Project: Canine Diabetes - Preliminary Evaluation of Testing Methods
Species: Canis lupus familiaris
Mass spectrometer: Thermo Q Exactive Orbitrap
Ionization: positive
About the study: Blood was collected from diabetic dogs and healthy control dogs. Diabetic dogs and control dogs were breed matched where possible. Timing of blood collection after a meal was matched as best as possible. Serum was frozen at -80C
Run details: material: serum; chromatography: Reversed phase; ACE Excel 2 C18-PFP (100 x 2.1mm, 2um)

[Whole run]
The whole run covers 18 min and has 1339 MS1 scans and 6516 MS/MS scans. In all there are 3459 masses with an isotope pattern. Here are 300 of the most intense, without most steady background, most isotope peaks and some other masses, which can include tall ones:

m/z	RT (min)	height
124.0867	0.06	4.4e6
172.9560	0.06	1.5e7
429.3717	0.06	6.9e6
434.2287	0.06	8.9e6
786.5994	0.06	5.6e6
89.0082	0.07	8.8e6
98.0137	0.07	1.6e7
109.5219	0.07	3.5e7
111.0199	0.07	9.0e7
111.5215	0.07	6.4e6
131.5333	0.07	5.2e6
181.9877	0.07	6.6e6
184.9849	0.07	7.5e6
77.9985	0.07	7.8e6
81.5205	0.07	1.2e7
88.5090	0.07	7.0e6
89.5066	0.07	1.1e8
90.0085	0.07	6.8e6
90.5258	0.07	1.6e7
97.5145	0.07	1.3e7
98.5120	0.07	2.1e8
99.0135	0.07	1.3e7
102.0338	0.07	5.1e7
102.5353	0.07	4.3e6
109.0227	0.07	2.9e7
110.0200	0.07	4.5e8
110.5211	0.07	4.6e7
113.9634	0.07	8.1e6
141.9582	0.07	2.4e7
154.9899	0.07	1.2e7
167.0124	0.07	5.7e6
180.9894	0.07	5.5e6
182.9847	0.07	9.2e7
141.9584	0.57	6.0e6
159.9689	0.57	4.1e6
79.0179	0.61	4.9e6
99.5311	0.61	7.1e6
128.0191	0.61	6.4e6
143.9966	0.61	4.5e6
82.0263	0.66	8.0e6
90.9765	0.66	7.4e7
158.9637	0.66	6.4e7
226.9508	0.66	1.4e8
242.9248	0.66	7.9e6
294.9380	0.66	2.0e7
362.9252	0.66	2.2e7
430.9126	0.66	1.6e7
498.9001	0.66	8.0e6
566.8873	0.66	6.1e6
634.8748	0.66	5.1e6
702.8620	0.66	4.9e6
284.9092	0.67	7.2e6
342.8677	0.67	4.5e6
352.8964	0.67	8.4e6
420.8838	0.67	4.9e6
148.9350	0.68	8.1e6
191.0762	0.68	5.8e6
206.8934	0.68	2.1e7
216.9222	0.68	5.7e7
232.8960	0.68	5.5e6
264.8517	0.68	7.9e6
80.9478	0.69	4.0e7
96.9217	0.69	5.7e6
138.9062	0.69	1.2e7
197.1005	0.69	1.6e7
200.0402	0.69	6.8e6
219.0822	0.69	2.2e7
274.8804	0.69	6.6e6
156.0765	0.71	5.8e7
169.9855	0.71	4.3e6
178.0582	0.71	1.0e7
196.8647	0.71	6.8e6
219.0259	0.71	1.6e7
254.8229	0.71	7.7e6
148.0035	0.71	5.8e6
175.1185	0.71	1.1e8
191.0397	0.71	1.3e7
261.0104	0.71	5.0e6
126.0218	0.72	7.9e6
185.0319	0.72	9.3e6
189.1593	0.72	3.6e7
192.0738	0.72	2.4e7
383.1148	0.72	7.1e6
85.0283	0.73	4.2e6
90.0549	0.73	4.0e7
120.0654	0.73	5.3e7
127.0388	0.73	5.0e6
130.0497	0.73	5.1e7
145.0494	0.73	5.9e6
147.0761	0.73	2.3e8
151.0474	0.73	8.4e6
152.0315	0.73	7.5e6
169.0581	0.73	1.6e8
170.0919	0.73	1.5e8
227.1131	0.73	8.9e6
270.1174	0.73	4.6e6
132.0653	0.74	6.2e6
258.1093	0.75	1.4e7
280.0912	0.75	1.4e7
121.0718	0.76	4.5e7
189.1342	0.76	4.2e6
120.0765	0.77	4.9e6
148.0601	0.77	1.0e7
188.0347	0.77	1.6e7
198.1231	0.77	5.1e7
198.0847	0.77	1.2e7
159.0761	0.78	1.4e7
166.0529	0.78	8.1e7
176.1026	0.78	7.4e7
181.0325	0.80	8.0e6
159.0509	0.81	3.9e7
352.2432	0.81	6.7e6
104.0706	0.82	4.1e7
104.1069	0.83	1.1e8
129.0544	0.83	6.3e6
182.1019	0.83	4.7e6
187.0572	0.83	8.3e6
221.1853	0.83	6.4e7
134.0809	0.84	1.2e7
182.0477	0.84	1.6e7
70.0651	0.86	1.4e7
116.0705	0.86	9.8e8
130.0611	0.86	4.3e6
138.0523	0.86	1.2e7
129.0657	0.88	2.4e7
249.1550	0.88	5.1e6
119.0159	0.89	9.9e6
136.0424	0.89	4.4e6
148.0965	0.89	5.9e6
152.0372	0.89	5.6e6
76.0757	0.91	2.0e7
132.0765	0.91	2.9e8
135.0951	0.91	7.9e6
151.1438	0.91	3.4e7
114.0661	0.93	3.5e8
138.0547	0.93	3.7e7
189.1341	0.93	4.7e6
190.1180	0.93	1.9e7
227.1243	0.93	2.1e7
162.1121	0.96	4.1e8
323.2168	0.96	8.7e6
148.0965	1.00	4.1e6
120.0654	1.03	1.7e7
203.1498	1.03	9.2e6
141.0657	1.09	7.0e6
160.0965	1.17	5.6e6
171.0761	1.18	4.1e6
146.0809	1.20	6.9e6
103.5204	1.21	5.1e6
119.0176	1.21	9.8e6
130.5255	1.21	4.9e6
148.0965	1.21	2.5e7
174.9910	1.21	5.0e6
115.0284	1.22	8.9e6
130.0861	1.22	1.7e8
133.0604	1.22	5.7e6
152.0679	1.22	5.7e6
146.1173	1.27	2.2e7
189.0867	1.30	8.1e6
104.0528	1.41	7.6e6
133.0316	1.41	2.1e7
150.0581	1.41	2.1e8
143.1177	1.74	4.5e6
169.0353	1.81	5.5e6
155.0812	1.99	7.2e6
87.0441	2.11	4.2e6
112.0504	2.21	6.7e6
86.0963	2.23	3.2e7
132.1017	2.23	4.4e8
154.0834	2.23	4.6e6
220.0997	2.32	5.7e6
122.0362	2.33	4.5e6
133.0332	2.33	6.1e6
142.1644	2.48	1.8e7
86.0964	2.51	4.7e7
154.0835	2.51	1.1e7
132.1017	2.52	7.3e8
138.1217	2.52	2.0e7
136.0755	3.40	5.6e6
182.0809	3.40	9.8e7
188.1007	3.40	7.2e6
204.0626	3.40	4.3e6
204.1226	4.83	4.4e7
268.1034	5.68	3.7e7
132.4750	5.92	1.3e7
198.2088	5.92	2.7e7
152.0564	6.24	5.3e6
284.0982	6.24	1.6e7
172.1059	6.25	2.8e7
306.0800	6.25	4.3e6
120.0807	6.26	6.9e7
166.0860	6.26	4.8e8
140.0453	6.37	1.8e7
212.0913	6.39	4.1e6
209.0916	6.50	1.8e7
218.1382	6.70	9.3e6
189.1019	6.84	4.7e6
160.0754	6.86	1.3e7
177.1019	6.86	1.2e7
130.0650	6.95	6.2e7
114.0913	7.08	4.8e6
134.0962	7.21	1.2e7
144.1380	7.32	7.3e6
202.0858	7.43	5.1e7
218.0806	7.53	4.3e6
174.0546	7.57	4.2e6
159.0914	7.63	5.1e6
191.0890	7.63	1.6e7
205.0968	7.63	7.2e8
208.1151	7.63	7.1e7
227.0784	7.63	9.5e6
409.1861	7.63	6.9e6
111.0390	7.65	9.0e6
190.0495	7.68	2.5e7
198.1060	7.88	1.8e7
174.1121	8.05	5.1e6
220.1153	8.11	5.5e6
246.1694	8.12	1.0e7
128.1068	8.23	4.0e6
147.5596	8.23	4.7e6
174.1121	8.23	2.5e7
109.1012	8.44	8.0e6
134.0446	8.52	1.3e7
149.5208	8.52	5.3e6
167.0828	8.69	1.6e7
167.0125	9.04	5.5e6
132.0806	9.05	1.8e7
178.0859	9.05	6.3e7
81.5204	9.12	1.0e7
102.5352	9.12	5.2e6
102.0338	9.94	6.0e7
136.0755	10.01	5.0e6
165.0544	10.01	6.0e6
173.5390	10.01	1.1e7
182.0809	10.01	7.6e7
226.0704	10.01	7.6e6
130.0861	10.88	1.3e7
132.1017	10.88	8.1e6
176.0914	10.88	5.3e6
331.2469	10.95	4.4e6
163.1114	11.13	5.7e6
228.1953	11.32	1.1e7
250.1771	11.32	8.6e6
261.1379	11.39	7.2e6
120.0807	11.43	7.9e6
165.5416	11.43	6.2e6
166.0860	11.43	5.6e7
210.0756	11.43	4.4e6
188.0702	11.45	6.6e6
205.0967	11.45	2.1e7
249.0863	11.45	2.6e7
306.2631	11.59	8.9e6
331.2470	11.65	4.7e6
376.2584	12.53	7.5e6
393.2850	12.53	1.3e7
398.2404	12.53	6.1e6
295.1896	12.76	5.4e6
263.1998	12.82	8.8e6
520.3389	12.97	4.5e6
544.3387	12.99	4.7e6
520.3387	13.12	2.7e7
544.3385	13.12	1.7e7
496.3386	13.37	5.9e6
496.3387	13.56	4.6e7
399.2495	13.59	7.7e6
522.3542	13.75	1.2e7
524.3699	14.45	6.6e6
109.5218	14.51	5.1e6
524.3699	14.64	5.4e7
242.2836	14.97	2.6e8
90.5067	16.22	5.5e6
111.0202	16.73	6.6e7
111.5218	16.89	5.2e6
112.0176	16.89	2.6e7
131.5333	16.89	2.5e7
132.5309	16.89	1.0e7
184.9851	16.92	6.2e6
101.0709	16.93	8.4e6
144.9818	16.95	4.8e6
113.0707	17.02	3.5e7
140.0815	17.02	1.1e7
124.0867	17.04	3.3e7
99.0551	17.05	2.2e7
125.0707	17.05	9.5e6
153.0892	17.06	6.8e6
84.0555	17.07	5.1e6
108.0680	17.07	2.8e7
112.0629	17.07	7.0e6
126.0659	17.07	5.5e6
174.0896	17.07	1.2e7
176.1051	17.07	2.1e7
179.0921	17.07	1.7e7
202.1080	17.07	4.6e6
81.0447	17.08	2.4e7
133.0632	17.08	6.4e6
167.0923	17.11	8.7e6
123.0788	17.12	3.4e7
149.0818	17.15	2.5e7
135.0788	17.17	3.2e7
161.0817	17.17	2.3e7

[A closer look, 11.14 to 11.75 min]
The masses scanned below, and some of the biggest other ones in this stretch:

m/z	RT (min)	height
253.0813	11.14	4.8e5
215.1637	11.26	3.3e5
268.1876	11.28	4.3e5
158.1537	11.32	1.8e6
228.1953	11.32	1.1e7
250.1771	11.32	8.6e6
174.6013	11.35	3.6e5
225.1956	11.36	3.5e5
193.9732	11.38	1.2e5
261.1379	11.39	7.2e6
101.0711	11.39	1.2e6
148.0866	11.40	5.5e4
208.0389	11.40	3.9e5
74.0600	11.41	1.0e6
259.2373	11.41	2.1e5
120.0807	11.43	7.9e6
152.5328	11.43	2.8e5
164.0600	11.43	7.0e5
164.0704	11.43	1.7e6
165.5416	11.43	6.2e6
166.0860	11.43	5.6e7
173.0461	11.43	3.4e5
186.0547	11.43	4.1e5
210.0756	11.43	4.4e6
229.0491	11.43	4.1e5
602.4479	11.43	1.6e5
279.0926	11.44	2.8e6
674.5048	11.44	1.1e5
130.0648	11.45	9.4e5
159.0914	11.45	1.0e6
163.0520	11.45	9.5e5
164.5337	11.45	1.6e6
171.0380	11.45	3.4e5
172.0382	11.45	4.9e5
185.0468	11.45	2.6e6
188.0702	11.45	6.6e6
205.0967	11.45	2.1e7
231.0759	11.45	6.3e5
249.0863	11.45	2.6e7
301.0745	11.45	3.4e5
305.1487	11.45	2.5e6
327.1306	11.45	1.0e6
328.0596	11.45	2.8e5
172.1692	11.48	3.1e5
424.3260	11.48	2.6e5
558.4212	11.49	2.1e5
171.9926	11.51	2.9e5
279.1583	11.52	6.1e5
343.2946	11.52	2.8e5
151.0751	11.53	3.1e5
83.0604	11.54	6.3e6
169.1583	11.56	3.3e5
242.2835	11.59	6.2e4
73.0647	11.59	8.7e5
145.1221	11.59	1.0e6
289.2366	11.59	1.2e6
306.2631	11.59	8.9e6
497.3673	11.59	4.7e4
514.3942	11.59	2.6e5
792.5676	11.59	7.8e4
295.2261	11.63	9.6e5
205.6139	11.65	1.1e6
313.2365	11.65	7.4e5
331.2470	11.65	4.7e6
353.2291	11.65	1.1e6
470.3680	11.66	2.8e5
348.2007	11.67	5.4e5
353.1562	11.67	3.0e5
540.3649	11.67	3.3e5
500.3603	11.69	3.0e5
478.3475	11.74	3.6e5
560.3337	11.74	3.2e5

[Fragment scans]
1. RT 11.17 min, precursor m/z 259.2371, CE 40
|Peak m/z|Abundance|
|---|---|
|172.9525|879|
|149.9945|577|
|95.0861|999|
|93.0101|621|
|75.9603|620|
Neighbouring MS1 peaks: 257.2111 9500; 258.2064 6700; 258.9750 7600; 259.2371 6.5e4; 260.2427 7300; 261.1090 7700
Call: Ion formula probably C14H31N2O2+. This scan alone may not settle the call. Some main peaks are unassigned, so the spectrum may be mixed.

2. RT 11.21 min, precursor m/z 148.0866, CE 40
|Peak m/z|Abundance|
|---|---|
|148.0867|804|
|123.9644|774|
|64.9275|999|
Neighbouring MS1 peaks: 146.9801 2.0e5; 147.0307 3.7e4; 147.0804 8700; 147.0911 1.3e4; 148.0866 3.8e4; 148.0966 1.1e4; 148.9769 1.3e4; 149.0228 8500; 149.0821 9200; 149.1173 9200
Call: Likely inorganic or metal-containing ion. This scan alone may not settle the call.

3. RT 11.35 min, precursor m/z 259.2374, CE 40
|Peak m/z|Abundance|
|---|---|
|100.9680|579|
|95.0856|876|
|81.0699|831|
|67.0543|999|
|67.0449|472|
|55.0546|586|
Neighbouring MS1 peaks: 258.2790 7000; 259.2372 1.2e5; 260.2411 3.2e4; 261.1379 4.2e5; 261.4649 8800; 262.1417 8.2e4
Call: Ion formula probably C14H31N2O2+. This scan alone may not settle the call.
Fragment ions:
95.0856 C7H11+
81.0699 C6H9+
67.0543 C5H7+
55.0546 C4H7+

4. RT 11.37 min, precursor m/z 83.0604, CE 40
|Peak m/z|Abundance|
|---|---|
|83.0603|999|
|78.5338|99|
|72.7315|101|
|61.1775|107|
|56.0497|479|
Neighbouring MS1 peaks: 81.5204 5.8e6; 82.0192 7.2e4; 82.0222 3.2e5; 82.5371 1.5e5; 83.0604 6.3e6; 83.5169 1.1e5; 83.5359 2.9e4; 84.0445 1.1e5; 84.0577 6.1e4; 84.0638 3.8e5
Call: C4H7N2+; most likely C4H6N2 as [M+H]+. No structure assigned. This scan alone may not settle the call.
Possible structures for C4H6N2 [M+H]+ (probability):
Fomepizole, Cc1cn[nH]c1 (24%)
1H-pyrrol-2-amine, Nc1ccc[nH]1 (3%)
4-methylimidazole, Cc1cnc[nH]1 (3%)
something else (70%)
Fragment ions:
83.0603 precursor
56.0497 C3H6N+ (HCN lost)

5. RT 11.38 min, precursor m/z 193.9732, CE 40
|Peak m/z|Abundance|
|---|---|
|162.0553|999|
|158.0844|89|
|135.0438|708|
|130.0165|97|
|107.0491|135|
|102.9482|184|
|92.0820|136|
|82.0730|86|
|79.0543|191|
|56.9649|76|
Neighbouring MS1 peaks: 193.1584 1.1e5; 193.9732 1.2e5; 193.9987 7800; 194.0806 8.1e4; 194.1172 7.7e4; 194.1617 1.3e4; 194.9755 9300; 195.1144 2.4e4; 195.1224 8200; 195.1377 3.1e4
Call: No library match. No confident formula. The spectrum may be mixed.

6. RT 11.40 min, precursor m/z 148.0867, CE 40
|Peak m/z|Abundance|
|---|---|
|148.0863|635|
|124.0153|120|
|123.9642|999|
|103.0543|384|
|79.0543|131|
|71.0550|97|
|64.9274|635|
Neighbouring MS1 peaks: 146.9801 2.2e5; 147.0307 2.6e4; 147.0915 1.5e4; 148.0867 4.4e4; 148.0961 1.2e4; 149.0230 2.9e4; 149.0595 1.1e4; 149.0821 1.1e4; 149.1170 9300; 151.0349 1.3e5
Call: Likely inorganic or metal-containing ion. This scan alone may not settle the call.

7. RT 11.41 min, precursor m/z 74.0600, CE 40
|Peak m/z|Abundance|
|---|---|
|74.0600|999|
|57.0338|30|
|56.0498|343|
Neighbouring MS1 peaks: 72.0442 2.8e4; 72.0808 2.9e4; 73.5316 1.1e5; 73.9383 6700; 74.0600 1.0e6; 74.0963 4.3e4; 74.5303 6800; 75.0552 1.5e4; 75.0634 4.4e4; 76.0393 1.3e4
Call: [M+H]+ of C3H7NO; best candidate, uncertain: Aminoacetone, CC(=O)CN.
Possible structures for C3H7NO [M+H]+ (probability):
Aminoacetone, CC(=O)CN (52%)
something else (48%)
Fragment ions:
74.0600 precursor
57.0338 C3H5O+ (NH3 lost)
56.0498 C3H6N+ (H2O lost)

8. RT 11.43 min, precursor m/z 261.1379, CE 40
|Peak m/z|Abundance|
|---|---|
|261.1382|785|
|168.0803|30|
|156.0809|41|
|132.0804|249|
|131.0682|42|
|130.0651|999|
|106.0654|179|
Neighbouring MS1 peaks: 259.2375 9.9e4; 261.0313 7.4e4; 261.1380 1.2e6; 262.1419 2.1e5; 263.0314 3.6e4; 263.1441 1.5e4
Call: C18H17N2+; most likely C18H16N2 as [M+H]+. No structure assigned.
Possible structures for C18H16N2 [M+H]+ (probability):
C1=Nc2ccccc2C2C3CC(Nc4ccccc43)C12 (14%)
2-(1,2-dihydroquinolin-2-yl)-1,2-dihydroquinoline, C1=CC(C2C=Cc3ccccc3N2)Nc2ccccc21 (5%)
something else (81%)
Fragment ions:
261.1382 precursor
156.0809 C11H10N+
132.0804 C9H10N+
130.0651 C9H8N+
106.0654 C7H8N+

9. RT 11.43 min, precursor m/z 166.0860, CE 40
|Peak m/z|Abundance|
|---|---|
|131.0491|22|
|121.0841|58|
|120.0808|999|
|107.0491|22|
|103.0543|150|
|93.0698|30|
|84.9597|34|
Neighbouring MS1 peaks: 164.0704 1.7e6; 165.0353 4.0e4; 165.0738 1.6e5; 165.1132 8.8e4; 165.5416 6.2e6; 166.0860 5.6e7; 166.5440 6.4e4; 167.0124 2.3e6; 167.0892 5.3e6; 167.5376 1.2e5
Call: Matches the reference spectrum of Phenylalanine. Formula C9H11NO2, ion [M+H]+, structure NC(Cc1ccccc1)C(=O)O.
Fragment ions:
131.0491 C9H7O+ (H2O + NH3 lost)
120.0808 C8H10N+ (CH2O2 lost)
107.0491 C7H7O+ (C2H5NO lost)
103.0543 C8H7+ (CH5NO2 lost)
93.0698 C7H9+ (C2H3NO2 lost)

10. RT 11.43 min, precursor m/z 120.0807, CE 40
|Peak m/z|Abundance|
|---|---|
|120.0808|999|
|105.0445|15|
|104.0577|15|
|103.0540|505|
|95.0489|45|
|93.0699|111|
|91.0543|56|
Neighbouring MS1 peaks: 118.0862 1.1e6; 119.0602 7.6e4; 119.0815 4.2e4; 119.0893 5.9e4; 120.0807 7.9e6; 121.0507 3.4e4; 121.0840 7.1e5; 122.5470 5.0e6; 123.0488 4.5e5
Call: Comes out with scan 9, which has this ion among its fragments, so it may be a piece broken off in the ion source. Without that clue: Ion formula C8H10N+; adduct and structure open. Possibly formed in the source.
Fragment ions:
120.0808 precursor
103.0540 C8H7+ (NH3 lost)
93.0699 C7H9+ (HCN lost)
91.0543 C7H7+ (CH3N lost)

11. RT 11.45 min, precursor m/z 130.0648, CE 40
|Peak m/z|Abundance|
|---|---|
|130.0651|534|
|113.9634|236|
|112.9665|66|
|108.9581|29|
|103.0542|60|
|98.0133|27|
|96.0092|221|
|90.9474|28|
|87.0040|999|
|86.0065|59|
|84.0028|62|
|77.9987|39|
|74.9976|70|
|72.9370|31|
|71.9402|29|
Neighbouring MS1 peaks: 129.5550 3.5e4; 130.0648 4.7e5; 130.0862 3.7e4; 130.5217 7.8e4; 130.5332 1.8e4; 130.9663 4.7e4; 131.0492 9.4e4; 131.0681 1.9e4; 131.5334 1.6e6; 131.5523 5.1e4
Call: Ion formula probably C9H8N+. Possibly formed in the source. Some main peaks are unassigned, so the spectrum may be mixed.

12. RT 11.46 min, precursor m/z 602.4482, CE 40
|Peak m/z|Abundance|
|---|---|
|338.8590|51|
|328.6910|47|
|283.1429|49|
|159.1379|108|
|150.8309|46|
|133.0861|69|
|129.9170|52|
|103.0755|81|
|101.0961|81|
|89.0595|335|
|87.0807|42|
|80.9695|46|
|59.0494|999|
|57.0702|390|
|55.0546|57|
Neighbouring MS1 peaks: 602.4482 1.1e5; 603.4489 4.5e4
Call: Tentatively CCCCCOCCOCCOCCOCCOCCOCCOCCOCCOCCOCCOCCCC or a related isomer (C29H60O11, [M+NH4]+). Likely class: Organooxygen compounds.
Fragment ions:
159.1379 C9H19O2+
133.0861 C6H13O3+
103.0755 C5H11O2+
101.0961 C6H13O+
89.0595 C4H9O2+
87.0807 C5H11O+
59.0494 C3H7O+
57.0702 C4H9+
55.0546 C4H7+

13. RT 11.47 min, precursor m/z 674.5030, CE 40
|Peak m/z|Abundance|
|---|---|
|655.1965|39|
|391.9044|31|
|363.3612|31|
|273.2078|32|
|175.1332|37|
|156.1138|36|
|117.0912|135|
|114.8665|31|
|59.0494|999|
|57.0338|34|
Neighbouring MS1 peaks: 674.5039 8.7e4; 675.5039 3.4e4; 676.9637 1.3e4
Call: [M+NH4]+ of C33H68O12: PPG (11), CC(O)COC(C)COC(C)COC(C)COC(C)COC(C)COC(C)COC(C)COC(C)COC(C)COC(C)CO.
Possible structures for C33H68O12 [M+NH4]+ (probability):
PPG (11), CC(O)COC(C)COC(C)COC(C)COC(C)COC(C)COC(C)COC(C)COC(C)COC(C)COC(C)CO (92%)
something else (8%)
Fragment ions:
117.0912 C6H13O2+
59.0494 C3H7O+

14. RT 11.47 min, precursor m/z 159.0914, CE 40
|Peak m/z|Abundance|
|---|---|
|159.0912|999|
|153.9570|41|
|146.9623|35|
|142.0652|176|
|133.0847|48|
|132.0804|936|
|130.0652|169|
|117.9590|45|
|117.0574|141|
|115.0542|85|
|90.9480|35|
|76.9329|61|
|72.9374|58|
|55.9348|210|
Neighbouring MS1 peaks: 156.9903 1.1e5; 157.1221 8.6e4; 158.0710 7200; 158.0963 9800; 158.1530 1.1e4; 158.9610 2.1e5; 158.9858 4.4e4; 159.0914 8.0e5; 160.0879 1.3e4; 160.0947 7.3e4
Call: C10H11N2+; most likely C10H10N2 as [M+H]+. No structure assigned.
Possible structures for C10H10N2 [M+H]+ (probability):
1,2,3,4-tetrahydropyrrolo[2,3-b]indole, c1ccc2c3c([nH]c2c1)NCC3 (15%)
something else (85%)
Fragment ions:
159.0912 precursor
142.0652 C10H8N+ (NH3 lost)
132.0804 C9H10N+ (HCN lost)
130.0652 C9H8N+ (CH3N lost)
117.0574 C8H7N+•
115.0542 C9H7+ (CH4N2 lost)

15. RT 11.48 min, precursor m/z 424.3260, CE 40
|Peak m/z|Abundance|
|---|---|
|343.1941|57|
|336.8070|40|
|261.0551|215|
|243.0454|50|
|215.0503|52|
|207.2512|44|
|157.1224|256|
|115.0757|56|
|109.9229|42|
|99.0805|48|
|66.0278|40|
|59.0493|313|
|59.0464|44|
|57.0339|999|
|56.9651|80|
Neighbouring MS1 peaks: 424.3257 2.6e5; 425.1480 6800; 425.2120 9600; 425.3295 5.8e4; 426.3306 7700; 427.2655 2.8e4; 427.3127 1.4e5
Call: C21H46NO7+; most likely C21H42O7 as [M+NH4]+. No structure assigned. Likely class: Organooxygen compounds.
Possible structures for C21H42O7 [M+NH4]+ (probability):
C=CCOCC(C)OCC(C)OCC(C)OCC(C)OCC(C)OCC(C)O (48%)
C=CCOC(C)COC(C)COC(C)COC(C)COC(C)COC(C)CO (in silico) (4%)
something else (48%)
Fragment ions:
157.1224 C9H17O2+
115.0757 C6H11O2+
99.0805 C6H11O+
59.0493 C3H7O+
57.0339 C3H5O+

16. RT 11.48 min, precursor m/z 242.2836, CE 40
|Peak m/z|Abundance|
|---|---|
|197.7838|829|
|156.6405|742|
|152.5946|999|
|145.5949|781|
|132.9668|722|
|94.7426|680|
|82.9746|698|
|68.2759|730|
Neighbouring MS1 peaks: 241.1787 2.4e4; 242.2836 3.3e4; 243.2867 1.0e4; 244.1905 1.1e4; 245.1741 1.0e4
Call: Ion formula C16H36N+; adduct and structure open. Some main peaks are unassigned, so the spectrum may be mixed.

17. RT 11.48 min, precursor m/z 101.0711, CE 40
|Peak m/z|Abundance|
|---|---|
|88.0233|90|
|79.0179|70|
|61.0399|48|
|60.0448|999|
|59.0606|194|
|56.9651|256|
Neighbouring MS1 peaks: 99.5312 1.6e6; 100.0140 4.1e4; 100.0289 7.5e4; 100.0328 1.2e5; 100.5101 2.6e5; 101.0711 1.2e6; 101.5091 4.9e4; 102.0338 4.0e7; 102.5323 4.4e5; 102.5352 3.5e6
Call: Ion formula probably C4H9N2O+.
Fragment ions:
60.0448 C2H6NO+ (C2H3N lost)
59.0606 C2H7N2+ (C2H2O lost)

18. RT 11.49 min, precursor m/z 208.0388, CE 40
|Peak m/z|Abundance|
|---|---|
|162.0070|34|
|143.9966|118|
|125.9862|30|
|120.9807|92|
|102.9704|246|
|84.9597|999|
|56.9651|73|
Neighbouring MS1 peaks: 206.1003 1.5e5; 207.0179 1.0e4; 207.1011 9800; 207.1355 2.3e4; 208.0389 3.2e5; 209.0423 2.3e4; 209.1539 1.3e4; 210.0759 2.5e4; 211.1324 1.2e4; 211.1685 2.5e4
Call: Likely inorganic or metal-containing ion.

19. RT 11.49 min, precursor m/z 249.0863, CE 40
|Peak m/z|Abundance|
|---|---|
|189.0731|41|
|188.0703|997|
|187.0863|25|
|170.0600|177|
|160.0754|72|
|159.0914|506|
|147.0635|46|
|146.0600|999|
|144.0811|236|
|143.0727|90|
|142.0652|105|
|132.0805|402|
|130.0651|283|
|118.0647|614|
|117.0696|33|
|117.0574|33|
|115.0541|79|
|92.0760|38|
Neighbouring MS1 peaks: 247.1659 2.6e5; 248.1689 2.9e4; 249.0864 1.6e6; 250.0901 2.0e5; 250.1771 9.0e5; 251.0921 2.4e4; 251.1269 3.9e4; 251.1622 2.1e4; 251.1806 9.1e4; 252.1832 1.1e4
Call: [M+H]+ of C12H12N2O4; best candidate, uncertain: 2-(carboxyamino)-3-(1H-indol-3-yl)propanoic acid, O=C(O)NC(Cc1c[nH]c2ccccc12)C(=O)O.
Possible structures for C12H12N2O4 [M+H]+ (probability):
2-(carboxyamino)-3-(1H-indol-3-yl)propanoic acid, O=C(O)NC(Cc1c[nH]c2ccccc12)C(=O)O (64%)
3-(2-amino-2-carboxyethyl)indole-1-carboxylic acid, NC(Cc1cn(C(=O)O)c2ccccc12)C(=O)O (3%)
something else (33%)
Fragment ions:
188.0703 C11H10NO2+ (CH3NO2 lost)
170.0600 C11H8NO+ (CH5NO3 lost)
160.0754 C10H10NO+ (C2H3NO3 lost)
159.0914 C10H11N2+ (C2H2O4 lost)
146.0600 C9H8NO+
144.0811 C10H10N+
142.0652 C10H8N+
132.0805 C9H10N+
130.0651 C9H8N+
118.0647 C8H8N+
115.0541 C9H7+

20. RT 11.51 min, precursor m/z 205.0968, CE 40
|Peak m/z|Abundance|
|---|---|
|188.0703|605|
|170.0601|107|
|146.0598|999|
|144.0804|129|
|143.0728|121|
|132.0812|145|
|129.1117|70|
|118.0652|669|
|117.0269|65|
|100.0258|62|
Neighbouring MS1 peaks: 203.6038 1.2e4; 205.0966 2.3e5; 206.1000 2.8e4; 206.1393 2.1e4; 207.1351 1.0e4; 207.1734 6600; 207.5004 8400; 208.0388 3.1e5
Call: C11H13N2O2+; most likely C11H12N2O2 as [M+H]+. No structure assigned.
Fragment ions:
188.0703 C11H10NO2+ (NH3 lost)
170.0601 C11H8NO+ (H2O + NH3 lost)
146.0598 C9H8NO+ (C2H5NO lost)
144.0804 C10H10N+ (CH3NO2 lost)
143.0728 C10H9N+•
132.0812 C9H10N+ (C2H3NO2 lost)
118.0652 C8H8N+ (C3H5NO2 lost)

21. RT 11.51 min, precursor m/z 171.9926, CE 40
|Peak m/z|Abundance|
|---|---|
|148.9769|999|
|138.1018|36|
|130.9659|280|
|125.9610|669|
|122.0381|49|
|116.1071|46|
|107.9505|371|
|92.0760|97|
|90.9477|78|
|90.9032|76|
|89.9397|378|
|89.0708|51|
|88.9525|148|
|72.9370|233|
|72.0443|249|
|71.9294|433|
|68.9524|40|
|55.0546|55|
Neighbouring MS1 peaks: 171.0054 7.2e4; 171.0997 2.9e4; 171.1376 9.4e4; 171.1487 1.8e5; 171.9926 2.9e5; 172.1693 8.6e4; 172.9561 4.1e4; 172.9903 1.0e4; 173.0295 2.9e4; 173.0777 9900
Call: Likely inorganic or metal-containing ion.

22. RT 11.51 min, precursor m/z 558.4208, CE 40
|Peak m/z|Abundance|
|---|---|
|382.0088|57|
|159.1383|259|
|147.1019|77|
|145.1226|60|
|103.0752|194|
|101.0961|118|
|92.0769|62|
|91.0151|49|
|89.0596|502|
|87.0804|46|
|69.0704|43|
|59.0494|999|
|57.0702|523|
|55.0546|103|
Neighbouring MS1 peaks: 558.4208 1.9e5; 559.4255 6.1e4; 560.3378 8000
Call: C27H60NO10+; most likely C27H56O10 as [M+NH4]+. No structure assigned.
Fragment ions:
159.1383 C9H19O2+
147.1019 C7H15O3+
145.1226 C8H17O2+
103.0752 C5H11O2+
101.0961 C6H13O+
89.0596 C4H9O2+
87.0804 C5H11O+
69.0704 C5H9+
59.0494 C3H7O+
57.0702 C4H9+
55.0546 C4H7+

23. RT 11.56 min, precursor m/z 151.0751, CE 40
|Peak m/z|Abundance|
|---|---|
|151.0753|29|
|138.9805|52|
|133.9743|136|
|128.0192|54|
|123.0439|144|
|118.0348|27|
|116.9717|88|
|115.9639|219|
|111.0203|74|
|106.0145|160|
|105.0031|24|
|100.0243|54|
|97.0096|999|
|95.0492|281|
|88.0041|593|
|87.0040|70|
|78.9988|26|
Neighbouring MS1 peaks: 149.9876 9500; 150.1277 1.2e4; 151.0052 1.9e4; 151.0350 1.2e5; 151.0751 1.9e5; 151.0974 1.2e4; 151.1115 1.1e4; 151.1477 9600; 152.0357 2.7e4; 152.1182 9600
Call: Ion formula C9H11O2+; adduct and structure open. Possibly formed in the source. Some main peaks are unassigned, so the spectrum may be mixed.

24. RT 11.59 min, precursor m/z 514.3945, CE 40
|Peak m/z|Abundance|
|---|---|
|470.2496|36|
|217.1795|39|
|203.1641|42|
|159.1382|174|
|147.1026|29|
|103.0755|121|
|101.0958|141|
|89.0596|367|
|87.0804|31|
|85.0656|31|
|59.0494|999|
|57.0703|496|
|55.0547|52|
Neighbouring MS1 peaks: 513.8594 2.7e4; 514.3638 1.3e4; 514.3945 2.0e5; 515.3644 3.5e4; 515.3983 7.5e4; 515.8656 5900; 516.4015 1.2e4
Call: Ion formula probably C25H56NO9+.
Fragment ions:
203.1641 C11H23O3+
159.1382 C9H19O2+
103.0755 C5H11O2+
101.0958 C6H13O+
89.0596 C4H9O2+
59.0494 C3H7O+
57.0703 C4H9+
55.0547 C4H7+

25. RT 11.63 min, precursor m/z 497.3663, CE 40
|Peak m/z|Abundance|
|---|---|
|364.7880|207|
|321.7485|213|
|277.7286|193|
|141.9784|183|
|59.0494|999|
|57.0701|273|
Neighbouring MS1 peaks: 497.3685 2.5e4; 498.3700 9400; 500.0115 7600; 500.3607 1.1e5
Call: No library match. No confident formula.

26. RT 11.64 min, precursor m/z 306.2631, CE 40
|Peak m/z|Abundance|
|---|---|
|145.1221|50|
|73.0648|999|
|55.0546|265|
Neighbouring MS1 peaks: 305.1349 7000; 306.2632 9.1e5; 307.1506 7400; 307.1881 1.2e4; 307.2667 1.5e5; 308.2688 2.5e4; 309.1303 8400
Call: Ion formula probably C16H36NO4+.
Possible structures for C16H32O4 [M+NH4]+ (probability):
1,6,11,16-tetraoxacycloicosane, C1CCOCCCCOCCCCOCCCCOC1 (18%)
something else (82%)
Fragment ions:
145.1221 C8H17O2+
73.0648 C4H9O+
55.0546 C4H7+

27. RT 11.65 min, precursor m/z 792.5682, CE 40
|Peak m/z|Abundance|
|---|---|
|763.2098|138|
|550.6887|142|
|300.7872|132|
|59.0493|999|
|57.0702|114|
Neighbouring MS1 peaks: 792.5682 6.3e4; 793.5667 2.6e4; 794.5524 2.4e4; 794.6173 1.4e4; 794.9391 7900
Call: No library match. No confident formula.

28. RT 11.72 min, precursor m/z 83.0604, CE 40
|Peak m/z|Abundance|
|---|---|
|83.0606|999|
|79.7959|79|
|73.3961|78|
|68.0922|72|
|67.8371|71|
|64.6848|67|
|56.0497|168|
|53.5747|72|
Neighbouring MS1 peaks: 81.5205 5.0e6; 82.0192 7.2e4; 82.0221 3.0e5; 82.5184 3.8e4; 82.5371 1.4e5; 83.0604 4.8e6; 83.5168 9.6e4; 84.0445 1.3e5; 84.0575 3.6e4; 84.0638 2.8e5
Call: Ion formula C4H7N2+; adduct and structure open. This scan alone may not settle the call.

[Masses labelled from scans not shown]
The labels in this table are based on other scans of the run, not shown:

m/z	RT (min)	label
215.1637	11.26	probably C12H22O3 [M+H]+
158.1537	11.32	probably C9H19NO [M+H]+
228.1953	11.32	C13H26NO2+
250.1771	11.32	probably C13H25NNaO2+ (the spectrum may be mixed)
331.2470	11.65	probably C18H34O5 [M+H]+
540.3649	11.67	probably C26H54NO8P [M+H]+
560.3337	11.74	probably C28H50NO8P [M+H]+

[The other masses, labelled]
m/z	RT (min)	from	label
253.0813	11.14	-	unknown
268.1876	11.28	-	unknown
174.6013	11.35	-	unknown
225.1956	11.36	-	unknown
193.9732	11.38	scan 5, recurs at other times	unknown (perhaps background, or a peak's tail)
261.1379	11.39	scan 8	probably C18H16N2 [M+H]+
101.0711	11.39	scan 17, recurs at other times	tentatively C4H9N2O+ (perhaps background, or a peak's tail)
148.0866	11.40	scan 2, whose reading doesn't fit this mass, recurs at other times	unknown (perhaps background, or a peak's tail)
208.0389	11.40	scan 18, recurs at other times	probably an inorganic or metal-containing ion (perhaps background, or a peak's tail)
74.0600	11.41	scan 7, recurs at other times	tentatively Aminoacetone, C3H7NO [M+H]+ (perhaps background, or a peak's tail)
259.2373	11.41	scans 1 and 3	tentatively C14H31N2O2+ (the spectrum may be mixed)
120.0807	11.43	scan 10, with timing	C8H10N+, probably an in-source fragment of the molecule that gives 166.0860 (putatively Phenylalanine)
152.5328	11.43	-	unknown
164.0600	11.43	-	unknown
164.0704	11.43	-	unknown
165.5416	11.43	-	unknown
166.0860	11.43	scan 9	putatively Phenylalanine, C9H11NO2 [M+H]+
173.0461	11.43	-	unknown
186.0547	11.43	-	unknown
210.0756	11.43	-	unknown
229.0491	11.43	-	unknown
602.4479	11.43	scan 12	tentatively CCCCCOCCOCCOCCOCCOCCOCCOCCOCCOCCOCCOCCCC or an isomer, C29H60O11 [M+NH4]+, usually a lab contaminant
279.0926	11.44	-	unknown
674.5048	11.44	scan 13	PPG (11), C33H68O12 [M+NH4]+, usually a lab contaminant
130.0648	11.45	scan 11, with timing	C9H8N+, probably an in-source fragment of the molecule that gives 249.0863 (C12H12N2O4)
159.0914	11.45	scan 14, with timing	C10H11N2+, probably an in-source fragment of the molecule that gives 249.0863 (C12H12N2O4)
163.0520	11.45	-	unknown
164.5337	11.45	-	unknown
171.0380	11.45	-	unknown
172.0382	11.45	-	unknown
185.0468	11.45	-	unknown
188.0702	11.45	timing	probably an in-source fragment of the molecule that gives 249.0863 (C12H12N2O4)
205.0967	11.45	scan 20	probably C11H12N2O2 [M+H]+
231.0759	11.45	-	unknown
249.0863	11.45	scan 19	tentatively 2-(carboxyamino)-3-(1H-indol-3-yl)propanoic acid, C12H12N2O4 [M+H]+
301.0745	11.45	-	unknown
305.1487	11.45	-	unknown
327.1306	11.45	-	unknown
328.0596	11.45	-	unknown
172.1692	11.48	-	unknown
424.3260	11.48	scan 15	probably C21H42O7 [M+NH4]+
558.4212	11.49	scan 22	probably C27H56O10 [M+NH4]+
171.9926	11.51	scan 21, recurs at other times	probably an inorganic or metal-containing ion (perhaps background, or a peak's tail)
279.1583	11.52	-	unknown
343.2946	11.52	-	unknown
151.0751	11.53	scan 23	probably C9H11O2+ (the spectrum may be mixed)
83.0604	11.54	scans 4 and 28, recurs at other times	probably C4H6N2 [M+H]+ (perhaps background, or a peak's tail)
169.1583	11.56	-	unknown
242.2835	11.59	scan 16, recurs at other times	probably C16H36N+ (the spectrum may be mixed) (perhaps background, or a peak's tail)
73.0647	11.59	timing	probably an in-source fragment of the molecule that gives 306.2631 (tentatively C16H36NO4+)
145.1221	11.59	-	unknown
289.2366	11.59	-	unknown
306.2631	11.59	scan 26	tentatively C16H36NO4+
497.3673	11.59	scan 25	unknown
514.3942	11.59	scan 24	tentatively C25H56NO9+
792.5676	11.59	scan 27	unknown
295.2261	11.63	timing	probably [M+H-2H2O]+ of the molecule that gives 331.2470 (C18H34O5)
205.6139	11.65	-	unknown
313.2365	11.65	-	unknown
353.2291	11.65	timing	probably [M+Na]+ of the molecule that gives 331.2470 (C18H34O5)
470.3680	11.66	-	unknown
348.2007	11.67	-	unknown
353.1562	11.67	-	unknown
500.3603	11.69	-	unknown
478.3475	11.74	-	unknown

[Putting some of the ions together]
- At 11.43 min, 2 masses probably come from one molecule, putatively Phenylalanine (C9H11NO2): 166.0860 [M+H]+ and 120.0807 fragment.
- At 11.45 min, 4 masses probably come from one molecule, tentatively 2-(carboxyamino)-3-(1H-indol-3-yl)propanoic acid (C12H12N2O4): 249.0863 [M+H]+, 130.0648 fragment, 159.0914 fragment and 188.0702 fragment.
- At 11.65 min, 3 masses probably come from one molecule, C18H34O5: 331.2470 [M+H]+, 353.2291 [M+Na]+ and 295.2261 [M+H-2H2O]+.